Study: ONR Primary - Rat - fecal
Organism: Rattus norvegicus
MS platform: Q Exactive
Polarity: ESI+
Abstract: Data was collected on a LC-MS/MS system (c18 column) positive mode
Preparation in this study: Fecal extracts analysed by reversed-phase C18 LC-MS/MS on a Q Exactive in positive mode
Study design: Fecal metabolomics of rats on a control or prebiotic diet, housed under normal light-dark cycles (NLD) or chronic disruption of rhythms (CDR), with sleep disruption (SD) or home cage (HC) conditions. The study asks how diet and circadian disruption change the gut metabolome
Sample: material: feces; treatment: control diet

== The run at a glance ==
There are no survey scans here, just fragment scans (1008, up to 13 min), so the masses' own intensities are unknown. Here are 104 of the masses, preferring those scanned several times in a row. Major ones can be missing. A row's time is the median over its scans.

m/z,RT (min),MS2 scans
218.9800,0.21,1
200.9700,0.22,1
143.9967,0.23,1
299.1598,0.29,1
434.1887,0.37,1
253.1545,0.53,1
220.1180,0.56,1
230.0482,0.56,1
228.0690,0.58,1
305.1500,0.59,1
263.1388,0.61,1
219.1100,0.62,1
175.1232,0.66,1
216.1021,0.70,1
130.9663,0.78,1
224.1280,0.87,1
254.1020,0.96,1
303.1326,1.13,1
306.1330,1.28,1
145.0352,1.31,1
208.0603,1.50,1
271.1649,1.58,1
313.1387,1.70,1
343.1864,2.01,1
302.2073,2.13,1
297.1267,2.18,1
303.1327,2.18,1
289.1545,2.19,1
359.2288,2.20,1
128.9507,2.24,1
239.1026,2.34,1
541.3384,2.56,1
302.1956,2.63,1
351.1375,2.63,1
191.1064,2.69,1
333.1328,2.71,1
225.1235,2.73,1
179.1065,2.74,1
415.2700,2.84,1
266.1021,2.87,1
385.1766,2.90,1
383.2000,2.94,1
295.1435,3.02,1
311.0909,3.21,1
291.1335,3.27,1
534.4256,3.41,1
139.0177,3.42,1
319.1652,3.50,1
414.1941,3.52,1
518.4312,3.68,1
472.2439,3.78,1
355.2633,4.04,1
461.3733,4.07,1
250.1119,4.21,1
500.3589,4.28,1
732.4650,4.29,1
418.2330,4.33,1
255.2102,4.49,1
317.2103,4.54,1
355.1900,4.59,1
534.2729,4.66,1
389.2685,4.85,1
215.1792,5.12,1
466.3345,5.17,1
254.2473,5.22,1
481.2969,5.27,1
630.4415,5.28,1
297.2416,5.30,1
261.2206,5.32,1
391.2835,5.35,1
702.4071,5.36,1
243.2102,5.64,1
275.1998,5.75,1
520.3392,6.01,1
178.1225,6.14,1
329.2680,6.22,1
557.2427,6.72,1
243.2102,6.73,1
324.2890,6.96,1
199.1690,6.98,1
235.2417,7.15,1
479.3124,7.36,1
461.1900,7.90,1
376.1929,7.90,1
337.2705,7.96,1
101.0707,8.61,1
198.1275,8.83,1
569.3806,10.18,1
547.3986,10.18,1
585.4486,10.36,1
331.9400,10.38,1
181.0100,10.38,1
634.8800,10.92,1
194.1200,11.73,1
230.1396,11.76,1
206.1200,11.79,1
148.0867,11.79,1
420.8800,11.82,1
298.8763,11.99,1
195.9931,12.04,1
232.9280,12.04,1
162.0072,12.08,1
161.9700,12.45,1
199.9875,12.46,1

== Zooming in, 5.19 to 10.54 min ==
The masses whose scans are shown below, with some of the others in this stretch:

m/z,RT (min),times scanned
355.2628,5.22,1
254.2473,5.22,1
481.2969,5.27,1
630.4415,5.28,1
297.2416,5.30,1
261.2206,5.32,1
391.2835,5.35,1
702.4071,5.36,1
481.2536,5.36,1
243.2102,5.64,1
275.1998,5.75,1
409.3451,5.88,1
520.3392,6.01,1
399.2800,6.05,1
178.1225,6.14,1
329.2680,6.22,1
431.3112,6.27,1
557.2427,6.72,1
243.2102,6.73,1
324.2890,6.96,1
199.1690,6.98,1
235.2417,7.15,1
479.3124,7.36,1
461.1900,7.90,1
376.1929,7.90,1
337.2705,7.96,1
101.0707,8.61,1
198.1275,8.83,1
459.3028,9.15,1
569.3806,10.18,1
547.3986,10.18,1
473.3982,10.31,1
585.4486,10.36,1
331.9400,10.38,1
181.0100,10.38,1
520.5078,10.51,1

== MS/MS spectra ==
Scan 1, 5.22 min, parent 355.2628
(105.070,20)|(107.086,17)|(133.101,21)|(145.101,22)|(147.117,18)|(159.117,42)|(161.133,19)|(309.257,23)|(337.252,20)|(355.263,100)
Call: Ion formula C24H35O2+; adduct and structure open. Estimated probability 1.00. Likely class: Steroids and steroid derivatives.
Peak formulas, by exact mass:
  105.070: C8H9+
  107.086: C8H11+
  133.101: C10H13+
  145.101: C11H13+
  147.117: C11H15+
  159.117: C12H15+ (C12H20O2 lost)
  161.133: C12H17+ (C12H18O2 lost)
  309.257: C23H33+ (CH2O2 lost)
  337.252: C24H33O+ (H2O lost)
  355.263: C24H35O2+ (precursor)

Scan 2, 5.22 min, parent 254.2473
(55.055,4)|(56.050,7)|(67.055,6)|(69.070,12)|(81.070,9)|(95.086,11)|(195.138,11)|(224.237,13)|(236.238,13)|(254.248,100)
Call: Ion formula C16H32NO+; adduct and structure open. Estimated probability 1.00.
Peak formulas, by exact mass:
  55.055: C4H7+ (C12H25NO lost)
  56.050: C3H6N+ (C13H26O lost)
  67.055: C5H7+ (C11H25NO lost)
  69.070: C5H9+ (C11H23NO lost)
  81.070: C6H9+ (C10H23NO lost)
  95.086: C7H11+ (C9H21NO lost)
  224.237: C15H30N+ (CH2O lost)
  236.238: C16H30N+ (H2O lost)
  254.248: C16H32NO+ (precursor)

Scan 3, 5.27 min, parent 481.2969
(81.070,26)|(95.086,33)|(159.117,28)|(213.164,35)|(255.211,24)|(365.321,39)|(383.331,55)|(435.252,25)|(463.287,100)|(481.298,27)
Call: Ion formula C27H45O5S+; adduct and structure open. Estimated probability 0.97. Likely class: Steroids and steroid derivatives.
Peak formulas, by exact mass:
  81.070: C6H9+
  95.086: C7H11+
  159.117: C12H15+
  213.164: C16H21+
  255.211: C19H27+
  383.331: C27H43O+ (H2O4S lost)
  463.287: C27H43O4S+ (H2O lost)
  481.298: C27H45O5S+ (precursor)

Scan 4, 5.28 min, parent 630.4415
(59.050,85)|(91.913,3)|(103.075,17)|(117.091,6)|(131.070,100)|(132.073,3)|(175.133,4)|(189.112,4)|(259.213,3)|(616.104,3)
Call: C30H64NO12+; most likely C30H60O12 as [M+NH4]+. No structure assigned. Estimated probability 0.95.
Peak formulas, by exact mass:
  59.050: C3H7O+
  103.075: C5H11O2+
  117.091: C6H13O2+
  131.070: C6H11O3+
Possible structures for C30H60O12 [M+NH4]+ (probability):
  CC(O)COC(C)COC(C)COC(C)COC(C)COC(C)COC(C)COC(C)COC(C)COC(C)C(=O)O (in silico), p=11%
  CC(O)COC(C)COC(C)COC(C)COC(C)COC(C)COC(C)COC(C)COC(C)COCCC(=O)O, p=4%
  none of these, p=85%

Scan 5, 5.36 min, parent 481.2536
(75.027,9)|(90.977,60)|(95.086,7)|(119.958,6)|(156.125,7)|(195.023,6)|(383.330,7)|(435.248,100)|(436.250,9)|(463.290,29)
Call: Neutral losses: CH2O2 to 435.248. Fragments with one fitting formula: 95.086 C7H11+.

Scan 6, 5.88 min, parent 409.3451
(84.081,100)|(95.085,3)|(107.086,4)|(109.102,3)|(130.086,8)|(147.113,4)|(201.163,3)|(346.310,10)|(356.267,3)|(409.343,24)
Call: C24H45N2O3+; most likely C24H44N2O3 as [M+H]+. No structure assigned. Estimated probability 0.98. Likely class: Carboxylic acids and derivatives.
Peak formulas, by exact mass:
  84.081: C5H10N+
  107.086: C8H11+
  130.086: C6H12NO2+
  346.310: C23H40NO+ (CH5NO2 lost)
  409.343: C24H45N2O3+ (precursor)

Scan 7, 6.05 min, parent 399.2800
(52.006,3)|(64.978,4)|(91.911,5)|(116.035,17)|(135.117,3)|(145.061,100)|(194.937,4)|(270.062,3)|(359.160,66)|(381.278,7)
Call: Fragments with one fitting formula: 145.061 C5H9N2O3+, 116.035 C4H6NO3+.

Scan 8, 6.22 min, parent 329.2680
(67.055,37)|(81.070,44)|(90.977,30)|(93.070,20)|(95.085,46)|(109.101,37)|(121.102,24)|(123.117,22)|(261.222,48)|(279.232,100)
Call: C19H37O4+; most likely C19H36O4 as [M+H]+. No structure assigned. Estimated probability 0.84.
Peak formulas, by exact mass:
  67.055: C5H7+
  81.070: C6H9+
  93.070: C7H9+
  95.085: C7H11+
  109.101: C8H13+
  121.102: C9H13+
  123.117: C9H15+
  261.222: C18H29O+
  279.232: C18H31O2+

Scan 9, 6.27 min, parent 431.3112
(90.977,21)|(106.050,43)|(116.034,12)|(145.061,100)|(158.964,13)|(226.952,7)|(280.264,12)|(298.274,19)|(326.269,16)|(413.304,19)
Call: C22H43N2O6+; most likely C22H42N2O6 as [M+H]+. No structure assigned. Estimated probability 0.99. Likely class: Carboxylic acids and derivatives.
Peak formulas, by exact mass:
  106.050: C3H8NO3+
  116.034: C4H6NO3+
  145.061: C5H9N2O3+
  280.264: C18H34NO+ (C4H9NO5 lost)
  298.274: C18H36NO2+ (C4H7NO4 lost)
  326.269: C19H36NO3+ (C3H7NO3 lost)

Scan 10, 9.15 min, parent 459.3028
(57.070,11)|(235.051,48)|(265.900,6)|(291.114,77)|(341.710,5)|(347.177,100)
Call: C28H44O3P+; most likely C28H43O3P as [M+H]+. No structure assigned. Estimated probability 0.89. Likely class: Benzene and substituted derivatives.
Peak formulas, by exact mass:
  57.070: C4H9+
  235.051: C12H12O3P+
  291.114: C16H20O3P+ (C12H24 lost)
  347.177: C20H28O3P+ (C8H16 lost)
Possible structures for C28H43O3P [M+H]+ (probability):
  bis(2,4-ditert-butylphenyl) hydrogen phosphite, CC(C)(C)c1ccc(OP(O)Oc2ccc(C(C)(C)C)cc2C(C)(C)C)c(C(C)(C)C)c1, p=49%
  bis(3,5-ditert-butylphenyl) hydrogen phosphite, CC(C)(C)c1cc(OP(O)Oc2cc(C(C)(C)C)cc(C(C)(C)C)c2)cc(C(C)(C)C)c1, p=3%
  bis(3,4-ditert-butylphenyl) hydrogen phosphite, CC(C)(C)c1ccc(OP(O)Oc2ccc(C(C)(C)C)c(C(C)(C)C)c2)cc1C(C)(C)C, p=3%
  none of these, p=45%

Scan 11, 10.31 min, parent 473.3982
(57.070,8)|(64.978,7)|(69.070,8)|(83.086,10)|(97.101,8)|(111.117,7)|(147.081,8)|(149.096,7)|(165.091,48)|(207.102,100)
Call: Level 2: alpha-TOCHOPHERYL ACETATE | C31H52O3 | [M+H]+ | CC(=O)Oc1c(C)c(C)c2c(c1C)CCC(C)(CCCC(C)CCCC(C)CCCC(C)C)O2 Chain, branch and double-bond positions are not determined. Class: Lipids and lipid-like molecules / Prenol lipids.
Peak formulas, by exact mass:
  57.070: C4H9+
  69.070: C5H9+
  83.086: C6H11+
  97.101: C7H13+
  111.117: C8H15+
  147.081: C10H11O+
  149.096: C10H13O+
  165.091: C10H13O2+
  207.102: C12H15O3+

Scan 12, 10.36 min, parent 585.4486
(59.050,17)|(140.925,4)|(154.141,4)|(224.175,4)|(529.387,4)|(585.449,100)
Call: C35H62NaO5+; most likely C35H62O5 as [M+Na]+. No structure assigned. This ion alone may not settle the call. Estimated probability 0.90.
Peak formulas, by exact mass:
  59.050: C3H7O+
  529.387: C31H54NaO5+ (C4H8 lost)
  585.449: C35H62NaO5+ (precursor)

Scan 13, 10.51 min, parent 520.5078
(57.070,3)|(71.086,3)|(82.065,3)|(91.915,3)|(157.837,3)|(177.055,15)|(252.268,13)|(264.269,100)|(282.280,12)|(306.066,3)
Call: Level 3: Cer 18:1;O2/16:0 | C34H67NO3 | [M+H-H2O]+.
Peak formulas, by exact mass:
  252.268: C17H34N+
  264.269: C18H34N+
  282.280: C18H36NO+

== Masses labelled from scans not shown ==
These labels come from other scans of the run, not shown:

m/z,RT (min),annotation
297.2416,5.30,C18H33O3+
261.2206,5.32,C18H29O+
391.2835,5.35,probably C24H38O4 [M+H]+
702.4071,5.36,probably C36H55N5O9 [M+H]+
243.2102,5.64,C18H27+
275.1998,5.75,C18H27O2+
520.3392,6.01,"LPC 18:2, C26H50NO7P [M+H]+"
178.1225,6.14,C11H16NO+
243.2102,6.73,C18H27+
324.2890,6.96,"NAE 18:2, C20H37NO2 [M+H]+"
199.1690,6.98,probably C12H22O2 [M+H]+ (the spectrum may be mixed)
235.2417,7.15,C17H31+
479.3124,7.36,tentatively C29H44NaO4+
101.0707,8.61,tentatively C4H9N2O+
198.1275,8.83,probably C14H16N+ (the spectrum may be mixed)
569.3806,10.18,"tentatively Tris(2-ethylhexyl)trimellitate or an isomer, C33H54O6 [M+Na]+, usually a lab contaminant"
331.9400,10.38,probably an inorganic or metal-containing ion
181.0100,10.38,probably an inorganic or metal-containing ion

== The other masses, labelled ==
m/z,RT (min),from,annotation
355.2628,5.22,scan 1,C24H35O2+
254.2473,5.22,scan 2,C16H32NO+
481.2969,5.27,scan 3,C27H45O5S+
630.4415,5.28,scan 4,probably C30H60O12 [M+NH4]+
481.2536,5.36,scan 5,unknown
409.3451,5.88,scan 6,probably C24H44N2O3 [M+H]+
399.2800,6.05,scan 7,unknown
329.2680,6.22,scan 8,probably C19H36O4 [M+H]+
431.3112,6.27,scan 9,probably C22H42N2O6 [M+H]+
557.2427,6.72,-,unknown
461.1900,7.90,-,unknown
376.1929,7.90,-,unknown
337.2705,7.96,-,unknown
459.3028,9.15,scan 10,probably C28H43O3P [M+H]+
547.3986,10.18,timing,"probably [M+H]+ of the molecule that gives 569.3806 (tentatively Tris(2-ethylhexyl)trimellitate or an isomer), usually a lab contaminant"
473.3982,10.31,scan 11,"putatively alpha-TOCHOPHERYL ACETATE or an isomer, C31H52O3 [M+H]+"
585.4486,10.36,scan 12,probably C35H62O5 [M+Na]+
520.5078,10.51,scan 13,"Cer 18:1;O2/16:0, C34H67NO3 [M+H-H2O]+"

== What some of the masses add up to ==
- At 10.18 min, 2 masses probably come from one molecule, tentatively Tris(2-ethylhexyl)trimellitate or an isomer (C33H54O6), usually a lab contaminant: 569.3806 [M+Na]+ and 547.3986 [M+H]+.